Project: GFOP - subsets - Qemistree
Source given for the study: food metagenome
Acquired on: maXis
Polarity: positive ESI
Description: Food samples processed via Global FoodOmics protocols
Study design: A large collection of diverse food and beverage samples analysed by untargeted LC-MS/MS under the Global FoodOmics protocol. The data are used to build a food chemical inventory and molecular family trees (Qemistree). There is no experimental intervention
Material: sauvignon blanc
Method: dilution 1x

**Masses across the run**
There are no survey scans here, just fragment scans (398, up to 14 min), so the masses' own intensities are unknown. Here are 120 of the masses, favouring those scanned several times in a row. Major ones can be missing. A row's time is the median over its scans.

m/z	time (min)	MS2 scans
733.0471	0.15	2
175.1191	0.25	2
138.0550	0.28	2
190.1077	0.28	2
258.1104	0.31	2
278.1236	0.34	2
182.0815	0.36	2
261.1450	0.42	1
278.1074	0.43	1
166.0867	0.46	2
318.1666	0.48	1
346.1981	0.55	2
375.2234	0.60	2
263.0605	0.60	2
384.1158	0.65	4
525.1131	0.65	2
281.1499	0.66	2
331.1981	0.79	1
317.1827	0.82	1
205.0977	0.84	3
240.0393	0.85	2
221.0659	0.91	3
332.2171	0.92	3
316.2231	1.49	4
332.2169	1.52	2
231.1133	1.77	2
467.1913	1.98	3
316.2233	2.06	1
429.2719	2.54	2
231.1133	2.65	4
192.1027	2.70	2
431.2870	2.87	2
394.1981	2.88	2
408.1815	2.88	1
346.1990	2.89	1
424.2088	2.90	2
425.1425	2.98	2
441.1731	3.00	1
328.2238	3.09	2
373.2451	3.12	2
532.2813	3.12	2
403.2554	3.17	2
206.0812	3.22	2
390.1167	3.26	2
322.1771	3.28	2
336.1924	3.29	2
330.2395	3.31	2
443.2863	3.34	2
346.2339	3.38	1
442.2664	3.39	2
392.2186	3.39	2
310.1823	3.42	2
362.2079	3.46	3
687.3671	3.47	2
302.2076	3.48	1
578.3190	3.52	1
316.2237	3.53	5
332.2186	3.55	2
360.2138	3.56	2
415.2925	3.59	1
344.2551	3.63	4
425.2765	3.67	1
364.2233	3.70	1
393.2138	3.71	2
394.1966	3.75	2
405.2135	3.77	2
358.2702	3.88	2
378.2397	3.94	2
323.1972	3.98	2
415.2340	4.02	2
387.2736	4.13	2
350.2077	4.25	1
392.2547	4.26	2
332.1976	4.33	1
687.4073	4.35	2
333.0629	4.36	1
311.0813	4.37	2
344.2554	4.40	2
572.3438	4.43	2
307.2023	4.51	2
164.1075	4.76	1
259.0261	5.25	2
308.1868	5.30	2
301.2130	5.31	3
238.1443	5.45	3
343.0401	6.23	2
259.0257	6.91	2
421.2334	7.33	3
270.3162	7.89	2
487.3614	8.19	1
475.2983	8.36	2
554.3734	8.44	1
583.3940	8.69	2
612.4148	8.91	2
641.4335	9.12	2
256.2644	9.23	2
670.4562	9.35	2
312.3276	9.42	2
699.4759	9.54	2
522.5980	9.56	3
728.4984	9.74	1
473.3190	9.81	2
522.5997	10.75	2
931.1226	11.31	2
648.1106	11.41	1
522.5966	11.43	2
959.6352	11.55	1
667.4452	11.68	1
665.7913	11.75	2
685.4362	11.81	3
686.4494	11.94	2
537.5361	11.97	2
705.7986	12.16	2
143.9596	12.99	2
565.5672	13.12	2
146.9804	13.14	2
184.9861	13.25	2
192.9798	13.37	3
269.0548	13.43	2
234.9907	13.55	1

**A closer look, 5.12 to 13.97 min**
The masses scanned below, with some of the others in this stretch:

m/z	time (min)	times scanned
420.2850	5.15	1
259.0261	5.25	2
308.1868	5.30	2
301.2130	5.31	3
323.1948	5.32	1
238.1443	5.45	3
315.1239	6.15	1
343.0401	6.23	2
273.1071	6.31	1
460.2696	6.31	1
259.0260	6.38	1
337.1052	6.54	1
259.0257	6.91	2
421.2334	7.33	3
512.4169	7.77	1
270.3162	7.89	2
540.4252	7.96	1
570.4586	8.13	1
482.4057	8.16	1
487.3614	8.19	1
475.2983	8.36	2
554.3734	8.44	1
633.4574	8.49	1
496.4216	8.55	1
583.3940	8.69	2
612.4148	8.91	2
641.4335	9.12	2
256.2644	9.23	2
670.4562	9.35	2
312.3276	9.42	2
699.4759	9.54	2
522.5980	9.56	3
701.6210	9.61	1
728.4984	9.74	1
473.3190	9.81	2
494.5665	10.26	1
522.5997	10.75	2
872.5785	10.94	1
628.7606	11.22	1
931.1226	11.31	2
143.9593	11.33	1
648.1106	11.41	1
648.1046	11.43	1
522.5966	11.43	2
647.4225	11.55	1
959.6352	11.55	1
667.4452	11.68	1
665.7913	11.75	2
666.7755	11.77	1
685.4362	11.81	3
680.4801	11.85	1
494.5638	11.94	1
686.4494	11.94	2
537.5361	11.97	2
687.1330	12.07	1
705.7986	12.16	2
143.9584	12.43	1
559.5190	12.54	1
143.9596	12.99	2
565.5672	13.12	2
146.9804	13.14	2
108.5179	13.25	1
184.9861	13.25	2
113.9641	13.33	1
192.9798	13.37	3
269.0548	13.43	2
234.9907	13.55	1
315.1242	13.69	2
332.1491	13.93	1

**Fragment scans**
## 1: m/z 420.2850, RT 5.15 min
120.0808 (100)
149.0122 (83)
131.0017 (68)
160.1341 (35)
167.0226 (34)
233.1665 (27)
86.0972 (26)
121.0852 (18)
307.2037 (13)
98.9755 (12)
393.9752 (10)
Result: Ion C23H38N3O4+, likely [M+H]+ of C23H37N3O4; structure open.

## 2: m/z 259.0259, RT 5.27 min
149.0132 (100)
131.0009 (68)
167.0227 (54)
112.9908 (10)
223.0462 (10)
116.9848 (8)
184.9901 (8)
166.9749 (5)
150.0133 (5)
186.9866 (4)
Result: Likely metal adduct ion.

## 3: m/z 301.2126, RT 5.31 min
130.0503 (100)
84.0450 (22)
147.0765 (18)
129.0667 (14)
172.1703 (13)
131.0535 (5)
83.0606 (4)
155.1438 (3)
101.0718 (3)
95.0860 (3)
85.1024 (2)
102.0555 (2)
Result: Gln-C10:0, C15H28N2O4, [M+H]+, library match (level 2). SMILES C(CCCCCC)CCC(=O)NC(CCC(N)=O)C(=O)O.
Annotated peaks: 172.1703 = C10H22NO+ from *NC(=O)CCCCCCCCC | 155.1438 = C10H19O+ from *C(=O)CCCCCCCCC | 147.0765 = C5H11N2O3+ from *NC(CCC(N)=O)C(=O)O | 130.0503 = C5H8NO3+ from *C(CCC(N)=O)C(=O)O | 129.0667 = C5H9N2O2+ | 102.0555 = C4H8NO2+ | 101.0718 = C4H9N2O+ | 95.0860 = C7H11+ | 84.0450 = C4H6NO+ | 83.0606 = C4H7N2+

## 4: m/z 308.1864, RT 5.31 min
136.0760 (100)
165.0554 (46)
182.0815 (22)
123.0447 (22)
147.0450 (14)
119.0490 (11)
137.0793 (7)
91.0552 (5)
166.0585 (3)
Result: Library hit: Tyr-C8:0; C17H25NO4; [M+H]+; CCCCCCCC(=O)NC(Cc1ccc(O)cc1)C(=O)O. (Organic acids and derivatives > Carboxylic acids and derivatives).
Annotated peaks: 182.0815 = C9H12NO3+ from *NC(Cc1ccc(O)cc1)C(=O)O | 165.0554 = C9H9O3+ from *C(Cc1ccc(O)cc1)C(=O)O | 147.0450 = C9H7O2+ | 136.0760 = C8H10NO+ tyrosine immonium | 123.0447 = C7H7O2+ | 119.0490 = C8H7O+ | 91.0552 = C7H7+ benzyl/tropylium

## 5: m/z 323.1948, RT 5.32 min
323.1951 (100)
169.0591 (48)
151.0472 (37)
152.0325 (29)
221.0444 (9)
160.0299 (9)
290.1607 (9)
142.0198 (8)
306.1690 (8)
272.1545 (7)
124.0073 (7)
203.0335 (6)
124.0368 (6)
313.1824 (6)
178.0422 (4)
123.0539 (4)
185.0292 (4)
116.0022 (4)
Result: Comes out with scan 3, and the two masses fit one molecule, C15H28N2O4, as [M+H]+ there and [M+Na]+ here. Tentatively Gln-C10:0, CCCCCCCCCC(=O)NC(CCC(N)=O)C(=O)O (C15H28N2O4, [M+Na]+). Class: Carboxylic acids and derivatives. Another ion of the same compound would help confirm this.
Annotated peaks: 323.1951 = precursor | 306.1690 = C15H25NNaO4+ loss of NH3 | 169.0591 = C5H10N2NaO3+ | 152.0325 = C5H7NNaO3+ | 151.0472 = C5H8N2NaO2+ | 124.0368 = C4H7NNaO2+ | 123.0539 = C4H8N2NaO+

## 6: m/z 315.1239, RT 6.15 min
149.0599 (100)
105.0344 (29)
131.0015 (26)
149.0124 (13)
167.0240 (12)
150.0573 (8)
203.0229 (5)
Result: Tentatively Diethylene glycol dibenzoate, O=C(OCCOCCOC(=O)c1ccccc1)c1ccccc1 (C18H18O5, [M+H]+).
Annotated peaks: 149.0599 = C9H9O2+ | 105.0344 = C7H5O+
Possible structures for C18H18O5 [M+H]+ (probability): Diethylene glycol dibenzoate, O=C(OCCOCCOC(=O)c1ccccc1)c1ccccc1 0.68 | other 0.32

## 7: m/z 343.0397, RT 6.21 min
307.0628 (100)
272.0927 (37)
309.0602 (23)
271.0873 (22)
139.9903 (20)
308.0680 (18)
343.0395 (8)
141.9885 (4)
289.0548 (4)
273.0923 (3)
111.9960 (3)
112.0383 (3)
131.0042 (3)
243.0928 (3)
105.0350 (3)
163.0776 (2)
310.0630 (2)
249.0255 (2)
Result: C18H12Cl2N2O, seen as [M+H]+; assigned to Boscalid, O=C(Nc1ccccc1-c1ccc(Cl)cc1)c1cccnc1Cl.

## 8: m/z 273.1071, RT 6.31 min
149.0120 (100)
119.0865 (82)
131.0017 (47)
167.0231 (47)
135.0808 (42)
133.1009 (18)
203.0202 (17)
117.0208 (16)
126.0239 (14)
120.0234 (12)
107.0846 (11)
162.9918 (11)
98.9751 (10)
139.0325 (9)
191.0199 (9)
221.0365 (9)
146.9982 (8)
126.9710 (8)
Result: Low-mass fragments fit 135.0808 C9H11O+, 133.1009 C10H13+.

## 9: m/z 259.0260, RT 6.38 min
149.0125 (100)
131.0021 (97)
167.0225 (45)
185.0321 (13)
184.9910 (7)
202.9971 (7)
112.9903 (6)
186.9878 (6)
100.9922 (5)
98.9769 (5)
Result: Likely metal adduct ion.

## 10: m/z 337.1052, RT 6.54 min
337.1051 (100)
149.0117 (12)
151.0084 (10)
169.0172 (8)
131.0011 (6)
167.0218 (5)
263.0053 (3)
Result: The ion is C18H18NaO5+. Another ion of the same compound would help confirm this.

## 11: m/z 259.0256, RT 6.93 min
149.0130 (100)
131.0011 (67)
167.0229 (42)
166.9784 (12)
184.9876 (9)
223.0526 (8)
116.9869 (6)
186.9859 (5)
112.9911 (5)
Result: Likely metal adduct ion.

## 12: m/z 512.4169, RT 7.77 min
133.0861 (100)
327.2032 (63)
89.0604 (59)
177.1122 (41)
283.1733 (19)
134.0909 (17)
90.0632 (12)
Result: Ion C26H58NO8+, likely [M+NH4]+ of C26H54O8; structure open. Class: Organooxygen compounds.
Annotated peaks: 327.2032 = C14H31O8+ | 177.1122 = C8H17O4+ | 133.0861 = C6H13O3+ | 89.0604 = C4H9O2+
Possible structures for C26H54O8 [M+NH4]+ (probability): Dodecylheptaglycol, CCCCCCCCCCCCOCCOCCOCCOCCOCCOCCOCCO 0.38 | CCCCCCCCCCC(C)OCCOCCOCCOCCOCCOCCOCCO (in silico) 0.04 | CCCCCCCC(CCCC)OCCOCCOCCOCCOCCOCCOCCO 0.04 | other 0.54

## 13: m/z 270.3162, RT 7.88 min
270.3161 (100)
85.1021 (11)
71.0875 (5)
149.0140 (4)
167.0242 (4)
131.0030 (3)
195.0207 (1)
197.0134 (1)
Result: The ion is C18H40N+.

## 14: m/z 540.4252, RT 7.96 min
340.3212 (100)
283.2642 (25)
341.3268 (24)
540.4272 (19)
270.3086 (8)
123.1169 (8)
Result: Ion C31H58NO6+, likely [M+H]+ of C31H57NO6; structure open. Class: Fatty Acyls.
Annotated peaks: 540.4272 = precursor | 340.3212 = C21H42NO2+ | 283.2642 = C18H35O2+ | 123.1169 = C9H15+
Possible structures for C31H57NO6 [M+H]+ (probability): CCCCCCCCCCCCCCCC(=O)OCCN1C(C)(C)CC(OC(=O)CCC(=O)O)CC1(C)C (in silico) 0.23 | other 0.77

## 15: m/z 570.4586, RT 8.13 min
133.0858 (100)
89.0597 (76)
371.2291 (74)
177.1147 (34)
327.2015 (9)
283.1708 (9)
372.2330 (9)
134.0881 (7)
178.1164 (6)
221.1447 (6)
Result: The ion is C29H64NO9+. Class: Organooxygen compounds.
Annotated peaks: 371.2291 = C16H35O9+ | 327.2015 = C14H31O8+ | 177.1147 = C11H15NO+• | 133.0858 = C6H13O3+ | 89.0597 = C4H9O2+

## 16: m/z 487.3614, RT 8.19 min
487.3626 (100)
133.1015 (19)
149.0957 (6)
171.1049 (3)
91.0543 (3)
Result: Ion C25H52NaO7+, likely [M+Na]+ of C25H52O7; structure open. Another ion of the same compound would help confirm this.
Annotated peaks: 487.3626 = precursor | 149.0957 = C10H13O+ | 133.1015 = C10H13+ | 91.0543 = C7H7+

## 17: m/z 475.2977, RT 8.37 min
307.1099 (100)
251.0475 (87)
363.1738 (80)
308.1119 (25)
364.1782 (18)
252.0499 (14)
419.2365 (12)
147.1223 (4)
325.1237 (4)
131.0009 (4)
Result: Ion C28H44O4P+, likely [M+H]+ of C28H43O4P; structure open. Class: Organic phosphoric acids and derivatives.
Annotated peaks: 419.2365 = C24H36O4P+ loss of C4H8 | 363.1738 = C20H28O4P+ | 307.1099 = C16H20O4P+ | 251.0475 = C12H12O4P+

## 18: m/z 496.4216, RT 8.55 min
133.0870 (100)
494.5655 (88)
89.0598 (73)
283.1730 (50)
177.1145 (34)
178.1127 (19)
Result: The ion is C26H58NO7+.

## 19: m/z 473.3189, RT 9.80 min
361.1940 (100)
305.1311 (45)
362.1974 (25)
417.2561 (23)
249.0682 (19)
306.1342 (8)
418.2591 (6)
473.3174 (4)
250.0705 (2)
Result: Ion C29H46O3P+, likely [M+H]+ of C29H45O3P; structure open. Class: Benzene and substituted derivatives.
Annotated peaks: 473.3174 = precursor | 417.2561 = C25H38O3P+ loss of C4H8 | 361.1940 = C21H30O3P+ | 305.1311 = C17H22O3P+ | 249.0682 = C13H14O3P+
Possible structures for C29H45O3P [M+H]+ (probability): CC(C)(C)c1ccc(OP(C)(=O)Oc2ccc(C(C)(C)C)cc2C(C)(C)C)c(C(C)(C)C)c1 0.25 | bis(2,4-ditert-butylphenyl) methyl phosphite, COP(Oc1ccc(C(C)(C)C)cc1C(C)(C)C)Oc1ccc(C(C)(C)C)cc1C(C)(C)C 0.14 | Cc1cc(C(C)(C)C)c(OP(O)Oc2ccc(C(C)(C)C)cc2C(C)(C)C)c(C(C)(C)C)c1 0.11 | other 0.50

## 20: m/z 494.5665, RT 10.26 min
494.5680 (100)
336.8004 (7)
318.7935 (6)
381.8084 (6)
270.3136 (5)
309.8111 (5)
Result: Tentative composition C34H72N+. A better scan would help confirm this.

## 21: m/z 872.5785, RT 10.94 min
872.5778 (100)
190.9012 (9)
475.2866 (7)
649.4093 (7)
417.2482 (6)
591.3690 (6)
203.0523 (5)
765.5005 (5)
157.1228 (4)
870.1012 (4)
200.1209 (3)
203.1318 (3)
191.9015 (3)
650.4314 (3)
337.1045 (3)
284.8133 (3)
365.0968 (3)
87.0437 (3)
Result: Tentative composition C50H83NO9P+. A better scan would help confirm this.

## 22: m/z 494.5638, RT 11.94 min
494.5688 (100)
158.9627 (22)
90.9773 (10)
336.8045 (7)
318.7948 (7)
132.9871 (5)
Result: Likely inorganic or metal-containing ion.

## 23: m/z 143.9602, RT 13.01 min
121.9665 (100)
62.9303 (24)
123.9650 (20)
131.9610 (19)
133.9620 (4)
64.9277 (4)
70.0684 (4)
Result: Likely inorganic or metal-containing ion.

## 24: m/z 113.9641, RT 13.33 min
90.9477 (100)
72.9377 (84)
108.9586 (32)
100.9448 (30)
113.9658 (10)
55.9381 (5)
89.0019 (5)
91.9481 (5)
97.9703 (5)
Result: Likely inorganic or metal-containing ion.

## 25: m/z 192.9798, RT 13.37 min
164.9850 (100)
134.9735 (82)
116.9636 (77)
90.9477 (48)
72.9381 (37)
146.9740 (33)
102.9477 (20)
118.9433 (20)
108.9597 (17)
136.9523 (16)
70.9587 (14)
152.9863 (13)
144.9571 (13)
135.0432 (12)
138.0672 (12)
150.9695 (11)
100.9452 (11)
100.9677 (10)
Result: Likely inorganic or metal-containing ion.

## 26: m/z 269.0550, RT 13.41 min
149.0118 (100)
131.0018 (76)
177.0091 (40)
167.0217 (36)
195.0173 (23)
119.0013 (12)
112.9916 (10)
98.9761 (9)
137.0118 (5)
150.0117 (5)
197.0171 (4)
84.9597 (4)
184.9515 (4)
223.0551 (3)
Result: Likely metal adduct ion.

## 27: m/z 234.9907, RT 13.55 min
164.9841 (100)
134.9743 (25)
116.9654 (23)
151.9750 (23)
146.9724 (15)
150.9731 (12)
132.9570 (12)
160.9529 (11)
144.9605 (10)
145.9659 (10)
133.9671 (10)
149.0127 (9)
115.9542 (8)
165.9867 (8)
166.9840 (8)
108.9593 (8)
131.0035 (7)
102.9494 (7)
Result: Likely inorganic or metal-containing ion.

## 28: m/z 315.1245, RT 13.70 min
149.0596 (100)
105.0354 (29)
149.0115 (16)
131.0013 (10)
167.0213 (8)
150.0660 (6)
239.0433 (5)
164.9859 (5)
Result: Diethylene glycol dibenzoate, O=C(OCCOCCOC(=O)c1ccccc1)c1ccccc1 or a close isomer (C18H18O5, [M+H]+).
Annotated peaks: 149.0596 = C9H9O2+
Possible structures for C18H18O5 [M+H]+ (probability): Diethylene glycol dibenzoate, O=C(OCCOCCOC(=O)c1ccccc1)c1ccccc1 0.41 | other 0.59

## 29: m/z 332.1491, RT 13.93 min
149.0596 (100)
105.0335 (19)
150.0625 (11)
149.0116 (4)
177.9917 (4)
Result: [M+NH4]+ of C18H18O5; probably Diethylene glycol dibenzoate, O=C(OCCOCCOC(=O)c1ccccc1)c1ccccc1 or a near isomer. Class: Benzene and substituted derivatives.
Annotated peaks: 149.0596 = C9H9O2+ | 105.0335 = C7H5O+
Possible structures for C18H18O5 [M+NH4]+ (probability): Diethylene glycol dibenzoate, O=C(OCCOCCOC(=O)c1ccccc1)c1ccccc1 0.49 | other 0.51

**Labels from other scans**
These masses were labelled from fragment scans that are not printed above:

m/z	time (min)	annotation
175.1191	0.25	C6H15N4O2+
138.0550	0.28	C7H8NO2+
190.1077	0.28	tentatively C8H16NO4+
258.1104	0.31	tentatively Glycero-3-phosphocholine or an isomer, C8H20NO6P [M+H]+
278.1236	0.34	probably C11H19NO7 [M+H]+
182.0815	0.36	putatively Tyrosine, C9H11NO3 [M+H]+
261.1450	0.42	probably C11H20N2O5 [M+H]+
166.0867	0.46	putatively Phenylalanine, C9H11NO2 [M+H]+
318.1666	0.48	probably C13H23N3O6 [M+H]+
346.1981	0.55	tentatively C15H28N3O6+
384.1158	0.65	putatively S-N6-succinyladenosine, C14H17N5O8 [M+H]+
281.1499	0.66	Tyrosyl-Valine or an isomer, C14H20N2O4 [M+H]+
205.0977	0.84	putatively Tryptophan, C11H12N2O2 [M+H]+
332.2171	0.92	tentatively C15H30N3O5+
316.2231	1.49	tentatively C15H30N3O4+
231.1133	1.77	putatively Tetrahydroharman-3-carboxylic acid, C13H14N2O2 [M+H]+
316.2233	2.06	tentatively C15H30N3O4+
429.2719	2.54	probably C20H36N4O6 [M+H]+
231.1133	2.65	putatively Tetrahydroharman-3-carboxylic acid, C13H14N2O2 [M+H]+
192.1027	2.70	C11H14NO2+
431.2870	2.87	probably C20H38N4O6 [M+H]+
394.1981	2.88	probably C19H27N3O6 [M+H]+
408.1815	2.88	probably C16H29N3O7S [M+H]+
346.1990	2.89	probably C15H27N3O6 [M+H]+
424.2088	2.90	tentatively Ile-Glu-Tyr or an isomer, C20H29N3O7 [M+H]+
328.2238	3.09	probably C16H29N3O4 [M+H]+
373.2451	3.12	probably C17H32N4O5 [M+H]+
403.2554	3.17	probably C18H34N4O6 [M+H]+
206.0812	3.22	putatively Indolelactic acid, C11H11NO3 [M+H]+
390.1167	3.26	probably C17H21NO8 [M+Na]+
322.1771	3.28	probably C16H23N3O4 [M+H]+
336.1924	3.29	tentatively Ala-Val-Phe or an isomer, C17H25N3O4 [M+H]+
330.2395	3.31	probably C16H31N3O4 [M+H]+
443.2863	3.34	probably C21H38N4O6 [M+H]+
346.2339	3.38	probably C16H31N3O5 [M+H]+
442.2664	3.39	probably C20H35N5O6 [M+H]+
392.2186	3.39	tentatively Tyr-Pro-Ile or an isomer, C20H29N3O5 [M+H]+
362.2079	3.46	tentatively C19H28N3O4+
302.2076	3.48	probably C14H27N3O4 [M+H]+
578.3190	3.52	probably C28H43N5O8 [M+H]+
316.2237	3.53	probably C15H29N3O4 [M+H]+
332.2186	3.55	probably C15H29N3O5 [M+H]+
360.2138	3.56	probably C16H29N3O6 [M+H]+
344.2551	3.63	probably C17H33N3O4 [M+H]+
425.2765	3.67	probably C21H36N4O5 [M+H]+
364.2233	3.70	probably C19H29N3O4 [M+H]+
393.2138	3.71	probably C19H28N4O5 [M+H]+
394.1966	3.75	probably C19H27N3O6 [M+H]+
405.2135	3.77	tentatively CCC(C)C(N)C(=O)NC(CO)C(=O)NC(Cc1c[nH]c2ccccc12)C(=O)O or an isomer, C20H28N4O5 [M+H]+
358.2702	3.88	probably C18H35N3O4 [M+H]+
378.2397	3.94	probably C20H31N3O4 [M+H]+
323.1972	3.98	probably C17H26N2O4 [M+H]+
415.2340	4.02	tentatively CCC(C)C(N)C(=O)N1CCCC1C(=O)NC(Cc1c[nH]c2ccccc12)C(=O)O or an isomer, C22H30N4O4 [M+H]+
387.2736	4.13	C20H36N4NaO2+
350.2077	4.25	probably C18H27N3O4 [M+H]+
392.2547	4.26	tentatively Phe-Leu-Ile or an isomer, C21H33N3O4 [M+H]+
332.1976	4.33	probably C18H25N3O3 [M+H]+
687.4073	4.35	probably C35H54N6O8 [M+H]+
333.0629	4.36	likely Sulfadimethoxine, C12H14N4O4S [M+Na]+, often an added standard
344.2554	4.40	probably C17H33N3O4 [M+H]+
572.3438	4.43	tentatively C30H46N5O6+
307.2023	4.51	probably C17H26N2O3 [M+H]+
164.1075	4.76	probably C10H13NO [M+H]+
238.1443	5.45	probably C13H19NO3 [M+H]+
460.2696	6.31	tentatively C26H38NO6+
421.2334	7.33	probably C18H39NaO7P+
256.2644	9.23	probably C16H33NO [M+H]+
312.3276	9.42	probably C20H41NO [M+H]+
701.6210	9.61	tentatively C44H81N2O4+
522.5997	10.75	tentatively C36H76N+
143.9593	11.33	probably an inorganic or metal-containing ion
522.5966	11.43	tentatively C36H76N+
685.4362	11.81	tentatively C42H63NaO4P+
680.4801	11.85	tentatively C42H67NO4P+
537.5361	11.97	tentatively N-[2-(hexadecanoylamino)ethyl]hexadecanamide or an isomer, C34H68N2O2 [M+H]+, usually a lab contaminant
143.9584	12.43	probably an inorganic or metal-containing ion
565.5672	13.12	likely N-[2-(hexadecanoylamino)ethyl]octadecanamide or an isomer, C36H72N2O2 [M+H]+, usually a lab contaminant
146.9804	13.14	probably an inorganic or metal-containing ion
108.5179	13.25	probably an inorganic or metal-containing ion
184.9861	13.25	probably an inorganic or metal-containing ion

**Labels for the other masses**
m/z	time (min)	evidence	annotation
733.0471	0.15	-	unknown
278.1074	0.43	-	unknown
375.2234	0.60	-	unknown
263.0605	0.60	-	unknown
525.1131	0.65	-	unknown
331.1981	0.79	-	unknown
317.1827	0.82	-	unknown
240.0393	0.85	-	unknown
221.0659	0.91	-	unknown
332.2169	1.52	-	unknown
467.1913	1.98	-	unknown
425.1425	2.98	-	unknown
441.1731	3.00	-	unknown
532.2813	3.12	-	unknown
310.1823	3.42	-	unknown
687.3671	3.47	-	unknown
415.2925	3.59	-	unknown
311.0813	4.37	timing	probably [M+H]+ of the molecule that gives 333.0629 (likely Sulfadimethoxine), often an added standard
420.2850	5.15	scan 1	probably C23H37N3O4 [M+H]+
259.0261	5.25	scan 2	probably a metal adduct ion
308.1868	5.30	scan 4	putatively Tyr-C8:0, C17H25NO4 [M+H]+
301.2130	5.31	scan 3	putatively Gln-C10:0, C15H28N2O4 [M+H]+
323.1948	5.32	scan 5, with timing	probably [M+Na]+ of the molecule that gives 301.2130 (putatively Gln-C10:0)
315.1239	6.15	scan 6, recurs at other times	tentatively Diethylene glycol dibenzoate, C18H18O5 [M+H]+, usually a lab contaminant (perhaps background, or a peak's tail)
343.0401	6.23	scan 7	likely Boscalid, C18H12Cl2N2O [M+H]+
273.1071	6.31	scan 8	unknown
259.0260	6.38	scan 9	probably a metal adduct ion
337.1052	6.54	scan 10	probably C18H18NaO5+
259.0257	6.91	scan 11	probably a metal adduct ion
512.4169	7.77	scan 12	probably C26H54O8 [M+NH4]+
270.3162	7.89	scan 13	probably C18H40N+
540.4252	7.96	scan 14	probably C31H57NO6 [M+H]+
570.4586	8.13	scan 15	C29H64NO9+
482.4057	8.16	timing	probably [M+NH4]+ of the molecule that gives 487.3614 (C25H52O7)
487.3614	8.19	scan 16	probably C25H52O7 [M+Na]+
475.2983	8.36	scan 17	probably C28H43O4P [M+H]+
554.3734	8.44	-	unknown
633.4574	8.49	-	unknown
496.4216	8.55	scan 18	C26H58NO7+
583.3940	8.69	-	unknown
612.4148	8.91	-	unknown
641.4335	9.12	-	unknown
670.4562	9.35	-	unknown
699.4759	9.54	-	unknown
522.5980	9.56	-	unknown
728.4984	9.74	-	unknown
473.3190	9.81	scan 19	probably C29H45O3P [M+H]+
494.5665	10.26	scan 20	tentatively C34H72N+
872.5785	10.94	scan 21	tentatively C50H83NO9P+
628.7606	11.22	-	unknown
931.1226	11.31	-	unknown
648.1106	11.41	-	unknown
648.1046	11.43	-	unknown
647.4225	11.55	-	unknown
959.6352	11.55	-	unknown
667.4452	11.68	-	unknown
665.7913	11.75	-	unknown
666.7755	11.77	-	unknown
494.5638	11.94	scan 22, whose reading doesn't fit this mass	unknown
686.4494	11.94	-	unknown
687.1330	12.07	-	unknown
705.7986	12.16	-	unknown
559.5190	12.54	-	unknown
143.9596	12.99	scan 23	probably an inorganic or metal-containing ion
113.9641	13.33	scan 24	probably an inorganic or metal-containing ion
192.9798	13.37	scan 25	probably an inorganic or metal-containing ion
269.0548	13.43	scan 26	probably a metal adduct ion
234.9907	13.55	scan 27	probably an inorganic or metal-containing ion
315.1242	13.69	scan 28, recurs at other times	Diethylene glycol dibenzoate or an isomer, C18H18O5 [M+H]+, usually a lab contaminant (perhaps background, or a peak's tail)
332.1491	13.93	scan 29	likely Diethylene glycol dibenzoate or an isomer, C18H18O5 [M+NH4]+, usually a lab contaminant

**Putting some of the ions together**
- At 4.36 min, 2 masses probably come from one molecule, likely Sulfadimethoxine (C12H14N4O4S), often an added standard: 333.0629 [M+Na]+ and 311.0813 [M+H]+.
- At 5.31 min, 2 masses probably come from one molecule, putatively Gln-C10:0 (C15H28N2O4): 301.2130 [M+H]+ and 323.1948 [M+Na]+.
- At 8.19 min, 2 masses probably come from one molecule, C25H52O7: 487.3614 [M+Na]+ and 482.4057 [M+NH4]+.